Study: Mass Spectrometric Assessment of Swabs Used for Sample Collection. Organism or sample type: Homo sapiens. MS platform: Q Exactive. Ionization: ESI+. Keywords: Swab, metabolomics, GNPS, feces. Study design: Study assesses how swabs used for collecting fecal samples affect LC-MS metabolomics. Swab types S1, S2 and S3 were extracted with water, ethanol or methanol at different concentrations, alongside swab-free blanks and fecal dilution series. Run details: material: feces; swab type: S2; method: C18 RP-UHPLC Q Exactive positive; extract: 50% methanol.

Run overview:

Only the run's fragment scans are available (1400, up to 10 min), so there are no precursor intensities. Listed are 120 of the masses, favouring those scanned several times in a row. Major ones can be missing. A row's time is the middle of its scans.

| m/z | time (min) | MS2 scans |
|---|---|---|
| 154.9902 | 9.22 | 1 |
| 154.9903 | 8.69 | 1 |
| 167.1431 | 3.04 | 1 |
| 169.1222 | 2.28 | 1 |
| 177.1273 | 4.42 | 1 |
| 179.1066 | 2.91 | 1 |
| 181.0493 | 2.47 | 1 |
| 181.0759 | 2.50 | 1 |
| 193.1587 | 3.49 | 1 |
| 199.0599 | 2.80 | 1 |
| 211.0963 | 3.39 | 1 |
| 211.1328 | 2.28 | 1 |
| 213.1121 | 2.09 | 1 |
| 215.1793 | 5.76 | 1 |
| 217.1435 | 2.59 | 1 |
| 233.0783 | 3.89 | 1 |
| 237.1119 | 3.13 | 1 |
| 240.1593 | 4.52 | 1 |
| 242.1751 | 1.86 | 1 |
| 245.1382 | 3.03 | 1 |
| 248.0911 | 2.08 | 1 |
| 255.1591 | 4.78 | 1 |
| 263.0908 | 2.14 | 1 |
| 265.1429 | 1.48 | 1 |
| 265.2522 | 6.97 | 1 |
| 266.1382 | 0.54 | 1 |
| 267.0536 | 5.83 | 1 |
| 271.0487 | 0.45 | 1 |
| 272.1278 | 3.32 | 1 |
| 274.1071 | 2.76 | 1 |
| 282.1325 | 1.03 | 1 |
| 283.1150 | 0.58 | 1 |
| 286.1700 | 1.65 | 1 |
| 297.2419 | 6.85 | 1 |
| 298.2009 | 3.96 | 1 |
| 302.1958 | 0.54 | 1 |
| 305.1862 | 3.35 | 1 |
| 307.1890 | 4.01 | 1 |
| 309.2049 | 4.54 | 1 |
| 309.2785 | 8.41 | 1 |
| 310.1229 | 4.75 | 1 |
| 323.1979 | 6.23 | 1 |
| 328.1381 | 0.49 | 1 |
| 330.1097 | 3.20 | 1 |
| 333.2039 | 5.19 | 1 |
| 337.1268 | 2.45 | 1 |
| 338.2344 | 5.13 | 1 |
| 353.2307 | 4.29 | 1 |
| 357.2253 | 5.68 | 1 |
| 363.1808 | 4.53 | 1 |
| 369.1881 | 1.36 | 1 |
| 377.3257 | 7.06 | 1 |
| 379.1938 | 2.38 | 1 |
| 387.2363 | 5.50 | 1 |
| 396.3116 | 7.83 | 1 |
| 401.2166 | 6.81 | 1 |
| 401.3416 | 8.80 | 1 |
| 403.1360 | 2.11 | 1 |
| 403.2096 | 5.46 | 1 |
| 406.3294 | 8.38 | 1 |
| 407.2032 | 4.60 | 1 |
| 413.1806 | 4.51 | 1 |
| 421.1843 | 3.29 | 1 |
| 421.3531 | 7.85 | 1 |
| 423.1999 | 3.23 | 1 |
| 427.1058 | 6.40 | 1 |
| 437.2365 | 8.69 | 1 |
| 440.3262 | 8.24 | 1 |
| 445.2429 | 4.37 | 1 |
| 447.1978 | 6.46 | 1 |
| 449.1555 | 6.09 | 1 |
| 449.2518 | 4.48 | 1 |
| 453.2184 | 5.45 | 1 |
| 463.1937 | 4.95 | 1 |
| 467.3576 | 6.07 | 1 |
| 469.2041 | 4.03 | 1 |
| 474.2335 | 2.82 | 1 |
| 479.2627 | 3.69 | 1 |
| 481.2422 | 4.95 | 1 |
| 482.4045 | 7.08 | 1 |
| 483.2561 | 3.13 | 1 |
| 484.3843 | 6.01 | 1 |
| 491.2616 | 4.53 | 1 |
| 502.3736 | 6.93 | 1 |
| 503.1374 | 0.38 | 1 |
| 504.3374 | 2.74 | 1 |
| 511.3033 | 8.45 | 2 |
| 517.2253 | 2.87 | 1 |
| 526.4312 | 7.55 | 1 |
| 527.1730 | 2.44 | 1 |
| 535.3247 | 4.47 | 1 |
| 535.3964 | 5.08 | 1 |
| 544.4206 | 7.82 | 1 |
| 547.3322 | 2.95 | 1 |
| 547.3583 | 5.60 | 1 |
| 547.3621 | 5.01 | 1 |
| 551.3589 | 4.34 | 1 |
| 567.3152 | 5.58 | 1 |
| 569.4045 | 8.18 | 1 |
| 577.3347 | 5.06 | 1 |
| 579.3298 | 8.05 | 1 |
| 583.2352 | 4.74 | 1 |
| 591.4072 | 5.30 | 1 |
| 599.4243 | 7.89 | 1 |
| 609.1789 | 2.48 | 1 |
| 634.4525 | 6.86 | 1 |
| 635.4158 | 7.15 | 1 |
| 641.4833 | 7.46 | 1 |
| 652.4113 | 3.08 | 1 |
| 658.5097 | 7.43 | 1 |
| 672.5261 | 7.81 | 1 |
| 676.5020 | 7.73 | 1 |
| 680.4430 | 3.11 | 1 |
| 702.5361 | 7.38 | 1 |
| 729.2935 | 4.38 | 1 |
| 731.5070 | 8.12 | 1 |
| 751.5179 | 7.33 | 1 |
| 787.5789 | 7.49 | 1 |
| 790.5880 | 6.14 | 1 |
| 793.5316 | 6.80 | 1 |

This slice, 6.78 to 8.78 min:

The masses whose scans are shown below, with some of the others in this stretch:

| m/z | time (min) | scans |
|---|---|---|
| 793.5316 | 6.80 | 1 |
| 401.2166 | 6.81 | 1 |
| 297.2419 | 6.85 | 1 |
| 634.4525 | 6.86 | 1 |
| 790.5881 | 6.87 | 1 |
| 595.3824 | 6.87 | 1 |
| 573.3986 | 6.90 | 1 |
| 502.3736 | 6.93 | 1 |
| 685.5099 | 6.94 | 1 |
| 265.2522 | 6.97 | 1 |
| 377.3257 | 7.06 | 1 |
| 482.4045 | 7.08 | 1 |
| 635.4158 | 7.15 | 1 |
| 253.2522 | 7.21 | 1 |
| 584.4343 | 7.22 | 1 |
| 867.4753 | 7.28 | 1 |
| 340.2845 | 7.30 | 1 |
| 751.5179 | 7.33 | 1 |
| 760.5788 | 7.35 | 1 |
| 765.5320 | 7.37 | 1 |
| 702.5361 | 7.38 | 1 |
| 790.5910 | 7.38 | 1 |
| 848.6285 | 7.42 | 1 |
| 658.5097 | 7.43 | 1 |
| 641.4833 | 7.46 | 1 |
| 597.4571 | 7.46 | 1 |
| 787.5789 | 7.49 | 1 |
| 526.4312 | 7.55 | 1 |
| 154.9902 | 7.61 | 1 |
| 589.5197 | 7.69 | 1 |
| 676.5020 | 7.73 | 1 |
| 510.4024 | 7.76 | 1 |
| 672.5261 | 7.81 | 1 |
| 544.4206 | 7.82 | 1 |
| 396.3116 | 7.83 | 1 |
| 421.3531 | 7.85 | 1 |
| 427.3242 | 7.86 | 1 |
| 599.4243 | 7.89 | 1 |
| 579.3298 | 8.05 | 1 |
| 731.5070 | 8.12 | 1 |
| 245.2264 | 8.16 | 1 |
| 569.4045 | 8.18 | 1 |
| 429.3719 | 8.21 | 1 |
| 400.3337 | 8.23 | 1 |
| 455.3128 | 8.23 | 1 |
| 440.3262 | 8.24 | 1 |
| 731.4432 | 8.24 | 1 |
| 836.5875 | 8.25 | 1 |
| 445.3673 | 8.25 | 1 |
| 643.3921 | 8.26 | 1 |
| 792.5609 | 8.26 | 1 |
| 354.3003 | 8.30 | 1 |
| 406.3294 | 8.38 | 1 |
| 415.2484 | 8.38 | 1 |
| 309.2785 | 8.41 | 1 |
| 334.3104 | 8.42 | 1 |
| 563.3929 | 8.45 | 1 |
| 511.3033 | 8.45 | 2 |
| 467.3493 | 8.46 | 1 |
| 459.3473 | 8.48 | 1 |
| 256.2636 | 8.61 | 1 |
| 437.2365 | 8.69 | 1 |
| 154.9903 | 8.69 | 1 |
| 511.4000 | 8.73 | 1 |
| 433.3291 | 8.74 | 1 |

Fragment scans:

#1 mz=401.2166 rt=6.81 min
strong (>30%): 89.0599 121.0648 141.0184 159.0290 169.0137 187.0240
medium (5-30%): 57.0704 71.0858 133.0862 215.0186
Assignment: Likely formula C20H32O8 ([M+H]+, ion C20H33O8+). Likely class: Carboxylic acids and derivatives.
Candidates for C20H32O8 [M+H]+, with the chance of each:
  CC(C)(C)OC(=O)CC1(C(=O)OC(C)(C)C)OC(=O)CC1C(=O)OC(C)(C)C: 0.06
  CCCCOC(=O)CC(C(=O)OCCCC)=C(CC(=O)O)C(=O)OCCCC (in silico): 0.05
  not listed: 0.89
Peak assignments:
  57.0704 C4H9+
  71.0858 C5H11+
  89.0599 C4H9O2+
  121.0648 C8H9O+
  133.0862 C6H13O3+
  141.0184 C6H5O4+
  159.0290 C6H7O5+
  169.0137 C7H5O5+
  187.0240 C7H7O6+
  215.0186 C8H7O7+ (C12H26O lost)

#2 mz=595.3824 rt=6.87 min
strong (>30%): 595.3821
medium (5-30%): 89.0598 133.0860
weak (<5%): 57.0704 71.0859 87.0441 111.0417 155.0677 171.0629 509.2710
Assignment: Likely formula C31H56O9 ([M+Na]+, ion C31H56NaO9+). Likely class: Benzene and substituted derivatives.
Candidates for C31H56O9 [M+Na]+, with the chance of each:
  CCCCCCC(C)(C)c1ccc(OCCOCCOCCOCCOCCOCCOCCOCCO)cc1: 0.20
  CCCCCCCCCc1ccc(OCCOCCOCCOCCOCCOCCOCCOCCO)cc1: 0.07
  not listed: 0.73
Peak assignments:
  57.0704 C4H9+
  71.0859 C5H11+
  87.0441 C4H7O2+
  111.0417 C4H8NaO2+
  155.0677 C6H12NaO3+
  171.0629 C6H12NaO4+
  509.2710 C25H42NaO9+ (C6H14 lost)
  595.3821 precursor

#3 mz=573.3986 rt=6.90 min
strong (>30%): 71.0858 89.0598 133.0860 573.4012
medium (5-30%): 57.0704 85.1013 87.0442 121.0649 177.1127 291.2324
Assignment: Appears at about the same time as scan 2, and together they fit one molecule, C31H56O9, as [M+Na]+ there and [M+H]+ here. Tentatively CCCCCCCCCc1ccc(OCCOCCOCCOCCOCCOCCOCCOCCO)cc1 or a related isomer (C31H56O9, [M+H]+).
Candidates for C31H56O9 [M+H]+, with the chance of each:
  CCCCCCCCCc1ccc(OCCOCCOCCOCCOCCOCCOCCOCCO)cc1: 0.36
  CCCCCCC(C)(C)c1ccc(OCCOCCOCCOCCOCCOCCOCCOCCO)cc1: 0.04
  CCCCC(CCCC)c1ccc(OCCOCCOCCOCCOCCOCCOCCOCCO)cc1: 0.03
  not listed: 0.57
Peak assignments:
  57.0704 C4H9+
  71.0858 C5H11+
  85.1013 C6H13+
  87.0442 C4H7O2+
  121.0649 C8H9O+
  291.2324 C19H31O2+
  573.4012 precursor

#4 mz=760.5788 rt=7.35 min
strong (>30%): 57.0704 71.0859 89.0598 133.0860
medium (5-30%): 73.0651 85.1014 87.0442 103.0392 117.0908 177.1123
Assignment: Tentatively CCCCCCCCCCCCCCOCCOCCOCCOCCOCCOCCOCCOCCOCCOCCOCCOCCO or a related isomer (C38H78O13, [M+NH4]+). Likely class: Organooxygen compounds.
Peak assignments:
  57.0704 C4H9+
  71.0859 C5H11+
  73.0651 C4H9O+
  85.1014 C6H13+
  87.0442 C4H7O2+
  89.0598 C4H9O2+
  103.0392 C4H7O3+
  117.0908 C6H13O2+
  133.0860 C6H13O3+
  177.1123 C8H17O4+

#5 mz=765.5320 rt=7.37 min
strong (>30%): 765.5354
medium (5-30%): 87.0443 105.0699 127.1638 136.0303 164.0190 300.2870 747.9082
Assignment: Appears at about the same time as scan 4, and together they fit one molecule, C38H78O13, as [M+NH4]+ there and [M+Na]+ here. That would make the ion C38H78NaO13+.
Peak assignments:
  87.0443 C4H7O2+
  105.0699 C8H9+
  765.5354 precursor

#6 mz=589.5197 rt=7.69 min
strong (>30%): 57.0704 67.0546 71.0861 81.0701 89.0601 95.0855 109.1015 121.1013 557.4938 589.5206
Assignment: Likely formula C38H70O5 ([M+H-H2O]+, ion C38H69O4+). Likely class: Glycerolipids.
Peak assignments:
  57.0704 C4H9+
  67.0546 C5H7+
  71.0861 C5H11+
  81.0701 C6H9+
  95.0855 C7H11+
  109.1015 C8H13+
  121.1013 C9H13+
  557.4938 C37H65O3+ (CH4O lost)
  589.5206 precursor

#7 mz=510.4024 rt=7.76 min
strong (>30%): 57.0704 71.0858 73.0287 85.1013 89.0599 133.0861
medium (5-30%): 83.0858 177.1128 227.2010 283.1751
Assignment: Likely formula C26H52O8 ([M+NH4]+, ion C26H56NO8+).
Candidates for C26H52O8 [M+NH4]+, with the chance of each:
  CCCCCCCCCCCCCOCCOCCOCCOCCOCCOCCOC=O (in silico): 0.05
  CCCCCCCCCCCCCC(=O)OCCOCCOCCOCCOCCOCCO: 0.05
  not listed: 0.90
Peak assignments:
  57.0704 C4H9+
  71.0858 C5H11+
  73.0287 C3H5O2+
  83.0858 C6H11+
  85.1013 C6H13+
  89.0599 C4H9O2+
  133.0861 C6H13O3+
  177.1128 C8H17O4+
  227.2010 C14H27O2+
  283.1751 C12H27O7+

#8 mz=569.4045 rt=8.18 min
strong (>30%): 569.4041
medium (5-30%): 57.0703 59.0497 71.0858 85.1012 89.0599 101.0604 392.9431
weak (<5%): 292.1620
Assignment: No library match. Formula candidates: C32H57O8+ 0.83. If right, neutral C32H56O8, [M+H]+. Under C32H57O8+: assigned ions: 101.0604 C5H9O2+, 85.1012 C6H13+, 71.0858 C5H11+, 59.0497 C3H7O+, 57.0703 C4H9+.

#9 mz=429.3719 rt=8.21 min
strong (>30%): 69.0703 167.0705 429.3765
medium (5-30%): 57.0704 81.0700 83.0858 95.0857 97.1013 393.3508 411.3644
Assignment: Ion formula probably C29H49O2+.
Peak assignments:
  57.0704 C4H9+
  69.0703 C5H9+
  81.0700 C6H9+
  83.0858 C6H11+
  95.0857 C7H11+
  97.1013 C7H13+
  393.3508 C29H45+ (2 H2O lost)
  411.3644 C29H47O+ (H2O lost)
  429.3765 precursor

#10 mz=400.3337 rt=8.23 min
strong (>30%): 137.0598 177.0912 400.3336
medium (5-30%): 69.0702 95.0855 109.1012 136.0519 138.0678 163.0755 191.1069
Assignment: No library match. Formula candidates: C23H47NO2P+ 0.49. Small ions: 109.1012 C8H13+, 95.0855 C7H11+, 69.0702 C5H9+.

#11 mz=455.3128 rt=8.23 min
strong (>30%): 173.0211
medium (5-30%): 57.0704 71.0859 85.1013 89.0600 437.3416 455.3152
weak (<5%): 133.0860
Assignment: Ion formula probably C27H44NaO4+. This ion alone may not settle the call.
Peak assignments:
  57.0704 C4H9+
  71.0859 C5H11+
  85.1013 C6H13+
  173.0211 C8H6NaO3+
  455.3152 precursor

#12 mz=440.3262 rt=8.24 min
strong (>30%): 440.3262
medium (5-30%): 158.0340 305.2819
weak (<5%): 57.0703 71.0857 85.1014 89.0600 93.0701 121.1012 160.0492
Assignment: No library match. Formula: undetermined. Small ions: 121.1012 C9H13+, 93.0701 C7H9+, 89.0600 C4H9O2+, 85.1014 C6H13+, 71.0857 C5H11+, 57.0703 C4H9+.

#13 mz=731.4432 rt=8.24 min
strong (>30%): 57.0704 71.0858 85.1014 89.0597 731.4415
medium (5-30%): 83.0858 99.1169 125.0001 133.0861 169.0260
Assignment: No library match. Formula: undetermined. Small ions: 133.0861 C6H13O3+, 99.1169 C7H15+, 89.0597 C4H9O2+, 85.1014 C6H13+, 83.0858 C6H11+, 71.0858 C5H11+, 57.0704 C4H9+.

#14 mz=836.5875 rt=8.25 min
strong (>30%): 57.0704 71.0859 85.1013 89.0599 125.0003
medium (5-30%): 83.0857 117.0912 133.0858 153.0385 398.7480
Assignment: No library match. Formula: undetermined. Small ions: 117.0912 C6H13O2+, 89.0599 C4H9O2+, 85.1013 C6H13+, 83.0857 C6H11+, 71.0859 C5H11+, 57.0704 C4H9+.

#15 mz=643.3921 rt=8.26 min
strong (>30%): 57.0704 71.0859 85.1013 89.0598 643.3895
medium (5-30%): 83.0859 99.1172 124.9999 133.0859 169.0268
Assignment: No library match. Formula: undetermined. Small ions: 99.1172 C7H15+, 89.0598 C4H9O2+, 85.1013 C6H13+, 83.0859 C6H11+, 71.0859 C5H11+, 57.0704 C4H9+.

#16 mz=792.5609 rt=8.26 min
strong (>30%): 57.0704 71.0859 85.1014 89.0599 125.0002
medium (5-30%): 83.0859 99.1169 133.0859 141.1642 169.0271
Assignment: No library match. Formula: undetermined. Small ions: 141.1642 C10H21+, 99.1169 C7H15+, 89.0599 C4H9O2+, 85.1014 C6H13+, 83.0859 C6H11+, 71.0859 C5H11+, 57.0704 C4H9+.

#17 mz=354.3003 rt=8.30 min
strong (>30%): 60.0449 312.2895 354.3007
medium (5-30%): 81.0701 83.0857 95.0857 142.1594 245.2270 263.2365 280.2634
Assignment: Ion formula C21H40NO3+; adduct and structure open.
Peak assignments:
  60.0449 C2H6NO+
  81.0701 C6H9+
  83.0857 C6H11+
  95.0857 C7H11+
  142.1594 C9H20N+
  245.2270 C18H29+
  263.2365 C18H31O+ (C3H9NO2 lost)
  280.2634 C18H34NO+ (C3H6O2 lost)
  312.2895 C19H38NO2+ (C2H2O lost)
  354.3007 precursor

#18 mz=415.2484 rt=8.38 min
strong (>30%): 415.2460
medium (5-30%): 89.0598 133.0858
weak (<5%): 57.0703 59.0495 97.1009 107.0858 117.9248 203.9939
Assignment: Formula only (level 4): ion C25H35O5+; adduct uncertain.
Peak assignments:
  57.0703 C4H9+
  59.0495 C3H7O+
  97.1009 C7H13+
  107.0858 C8H11+
  415.2460 precursor

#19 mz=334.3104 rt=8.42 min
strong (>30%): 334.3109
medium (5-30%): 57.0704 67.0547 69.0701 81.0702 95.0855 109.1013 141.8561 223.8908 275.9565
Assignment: Ion formula C22H40NO+; adduct and structure open.
Peak assignments:
  57.0704 C4H9+
  67.0547 C5H7+
  69.0701 C5H9+
  81.0702 C6H9+
  95.0855 C7H11+
  109.1013 C8H13+
  334.3109 precursor

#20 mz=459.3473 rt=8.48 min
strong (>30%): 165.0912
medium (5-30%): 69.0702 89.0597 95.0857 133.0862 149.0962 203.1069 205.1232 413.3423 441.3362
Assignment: Ion formula C29H47O4+; adduct and structure open. Likely class: Prenol lipids.
Peak assignments:
  69.0702 C5H9+
  95.0857 C7H11+
  149.0962 C10H13O+
  165.0912 C10H13O2+
  203.1069 C13H15O2+
  205.1232 C13H17O2+
  413.3423 C28H45O2+ (CH2O2 lost)
  441.3362 C29H45O3+ (H2O lost)

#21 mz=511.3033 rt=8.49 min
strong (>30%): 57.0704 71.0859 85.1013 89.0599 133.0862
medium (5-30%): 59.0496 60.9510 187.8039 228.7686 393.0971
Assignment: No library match. Formula candidates: C24H48O9P+ 0.38. Small ions: 133.0862 C6H13O3+, 89.0599 C4H9O2+, 85.1013 C6H13+, 71.0859 C5H11+, 59.0496 C3H7O+, 57.0704 C4H9+.

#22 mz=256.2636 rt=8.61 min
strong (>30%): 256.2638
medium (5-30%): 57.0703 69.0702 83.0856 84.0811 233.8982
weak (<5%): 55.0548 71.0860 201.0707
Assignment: Likely formula C16H33NO ([M+H]+, ion C16H34NO+).
Peak assignments:
  55.0548 C4H7+
  57.0703 C4H9+ (C12H25NO lost)
  69.0702 C5H9+ (C11H25NO lost)
  71.0860 C5H11+ (C11H23NO lost)
  83.0856 C6H11+ (C10H23NO lost)
  84.0811 C5H10N+ (C11H24O lost)
  256.2638 precursor

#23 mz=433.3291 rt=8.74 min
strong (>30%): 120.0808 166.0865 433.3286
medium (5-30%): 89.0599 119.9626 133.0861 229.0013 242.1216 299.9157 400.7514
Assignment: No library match. Formula: undetermined. Small ions: 133.0861 C6H13O3+, 120.0808 C8H10N+, 89.0599 C4H9O2+.

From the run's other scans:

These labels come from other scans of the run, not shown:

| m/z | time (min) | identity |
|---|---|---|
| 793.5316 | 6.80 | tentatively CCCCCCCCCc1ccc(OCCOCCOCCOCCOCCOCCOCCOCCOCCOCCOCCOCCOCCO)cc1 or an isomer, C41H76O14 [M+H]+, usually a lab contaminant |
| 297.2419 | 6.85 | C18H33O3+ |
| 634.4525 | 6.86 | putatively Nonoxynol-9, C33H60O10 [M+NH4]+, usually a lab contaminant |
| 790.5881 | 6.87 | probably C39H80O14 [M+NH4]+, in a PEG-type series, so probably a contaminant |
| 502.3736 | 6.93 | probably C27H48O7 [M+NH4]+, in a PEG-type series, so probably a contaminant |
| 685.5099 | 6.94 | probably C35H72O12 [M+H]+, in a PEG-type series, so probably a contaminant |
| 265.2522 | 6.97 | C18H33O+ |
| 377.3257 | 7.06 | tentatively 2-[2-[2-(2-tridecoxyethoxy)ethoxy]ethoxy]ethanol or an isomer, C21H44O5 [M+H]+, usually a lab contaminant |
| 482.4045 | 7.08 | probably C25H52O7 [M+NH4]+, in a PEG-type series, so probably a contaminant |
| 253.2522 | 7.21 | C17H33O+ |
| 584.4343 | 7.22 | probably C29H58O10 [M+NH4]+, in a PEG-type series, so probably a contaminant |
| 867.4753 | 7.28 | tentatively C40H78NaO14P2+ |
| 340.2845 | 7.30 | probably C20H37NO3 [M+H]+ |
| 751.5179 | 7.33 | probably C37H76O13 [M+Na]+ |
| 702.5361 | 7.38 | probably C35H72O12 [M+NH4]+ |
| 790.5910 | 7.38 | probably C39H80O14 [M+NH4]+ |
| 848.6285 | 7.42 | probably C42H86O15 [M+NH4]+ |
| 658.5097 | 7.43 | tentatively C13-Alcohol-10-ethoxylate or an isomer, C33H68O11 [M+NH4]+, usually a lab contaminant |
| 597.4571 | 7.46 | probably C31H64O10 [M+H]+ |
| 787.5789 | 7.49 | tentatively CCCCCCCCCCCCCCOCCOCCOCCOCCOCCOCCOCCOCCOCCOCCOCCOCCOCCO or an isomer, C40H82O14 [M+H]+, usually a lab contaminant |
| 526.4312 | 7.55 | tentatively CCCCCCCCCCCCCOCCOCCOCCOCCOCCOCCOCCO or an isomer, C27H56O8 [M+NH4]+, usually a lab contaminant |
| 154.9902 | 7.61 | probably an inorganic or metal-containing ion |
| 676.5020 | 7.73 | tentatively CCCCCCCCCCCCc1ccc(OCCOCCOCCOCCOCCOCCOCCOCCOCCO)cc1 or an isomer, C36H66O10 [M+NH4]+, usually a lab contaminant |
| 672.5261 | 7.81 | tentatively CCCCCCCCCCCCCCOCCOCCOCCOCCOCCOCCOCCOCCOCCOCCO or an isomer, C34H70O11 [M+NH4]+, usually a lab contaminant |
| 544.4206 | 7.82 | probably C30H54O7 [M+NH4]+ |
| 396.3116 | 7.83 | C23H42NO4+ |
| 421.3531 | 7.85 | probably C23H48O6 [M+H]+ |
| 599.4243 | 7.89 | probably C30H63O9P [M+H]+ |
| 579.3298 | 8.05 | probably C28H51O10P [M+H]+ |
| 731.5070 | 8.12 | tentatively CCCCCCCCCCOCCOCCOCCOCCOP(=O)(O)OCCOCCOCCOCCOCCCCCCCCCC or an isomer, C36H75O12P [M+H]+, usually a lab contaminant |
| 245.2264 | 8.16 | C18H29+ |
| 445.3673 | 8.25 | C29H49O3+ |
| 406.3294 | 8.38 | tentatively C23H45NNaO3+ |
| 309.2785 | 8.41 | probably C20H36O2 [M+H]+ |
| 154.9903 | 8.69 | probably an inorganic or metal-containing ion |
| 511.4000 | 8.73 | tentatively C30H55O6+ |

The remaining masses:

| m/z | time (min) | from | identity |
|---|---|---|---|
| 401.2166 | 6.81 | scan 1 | probably C20H32O8 [M+H]+ |
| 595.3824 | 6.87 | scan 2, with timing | probably [M+Na]+ of the molecule that gives 573.3986 (tentatively CCCCCCCCCc1ccc(OCCOCCOCCOCCOCCOCCOCCOCCO)cc1 or an isomer), usually a lab contaminant |
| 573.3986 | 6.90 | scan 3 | tentatively CCCCCCCCCc1ccc(OCCOCCOCCOCCOCCOCCOCCOCCO)cc1 or an isomer, C31H56O9 [M+H]+, usually a lab contaminant |
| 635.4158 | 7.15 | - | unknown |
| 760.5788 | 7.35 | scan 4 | tentatively CCCCCCCCCCCCCCOCCOCCOCCOCCOCCOCCOCCOCCOCCOCCOCCOCCO or an isomer, C38H78O13 [M+NH4]+, usually a lab contaminant |
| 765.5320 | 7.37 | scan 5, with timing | probably [M+Na]+ of the molecule that gives 760.5788 (C38H78O13), usually a lab contaminant |
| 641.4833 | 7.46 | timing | probably [M+H]+ of the molecule that gives 658.5097 (tentatively C13-Alcohol-10-ethoxylate or an isomer), usually a lab contaminant |
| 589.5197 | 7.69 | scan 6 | probably C38H70O5 [M+H-H2O]+ |
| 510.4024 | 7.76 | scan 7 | probably C26H52O8 [M+NH4]+ |
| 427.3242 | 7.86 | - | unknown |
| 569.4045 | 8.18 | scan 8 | unknown |
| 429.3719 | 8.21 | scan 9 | tentatively C29H49O2+ |
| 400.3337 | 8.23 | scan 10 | unknown |
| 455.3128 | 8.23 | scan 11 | tentatively C27H44NaO4+ |
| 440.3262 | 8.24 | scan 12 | unknown |
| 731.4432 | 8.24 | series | likely an ethoxylated polymer, in a series 44.026 Da apart in neutral mass |
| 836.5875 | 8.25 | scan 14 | unknown |
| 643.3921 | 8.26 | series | likely an ethoxylated polymer, in a series 44.026 Da apart in neutral mass |
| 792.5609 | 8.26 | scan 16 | unknown |
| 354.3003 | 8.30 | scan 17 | C21H40NO3+ |
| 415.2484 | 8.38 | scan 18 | C25H35O5+ |
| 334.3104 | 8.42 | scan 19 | C22H40NO+ |
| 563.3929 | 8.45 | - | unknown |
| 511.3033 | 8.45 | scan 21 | unknown |
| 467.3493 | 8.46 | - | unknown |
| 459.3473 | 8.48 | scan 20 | C29H47O4+ |
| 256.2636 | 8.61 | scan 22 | probably C16H33NO [M+H]+ |
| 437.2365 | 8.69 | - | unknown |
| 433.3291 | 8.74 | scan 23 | unknown |

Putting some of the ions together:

- At 6.90 min, 2 masses probably come from one molecule, tentatively CCCCCCCCCc1ccc(OCCOCCOCCOCCOCCOCCOCCOCCO)cc1 or an isomer (C31H56O9), usually a lab contaminant: 573.3986 [M+H]+ and 595.3824 [M+Na]+.
- At 7.35 min, 2 masses probably come from one molecule, tentatively CCCCCCCCCCCCCCOCCOCCOCCOCCOCCOCCOCCOCCOCCOCCOCCOCCO or an isomer (C38H78O13), usually a lab contaminant: 760.5788 [M+NH4]+ and 765.5320 [M+Na]+.
- At 7.43 min, 2 masses probably come from one molecule, tentatively C13-Alcohol-10-ethoxylate or an isomer (C33H68O11), usually a lab contaminant: 658.5097 [M+NH4]+ and 641.4833 [M+H]+.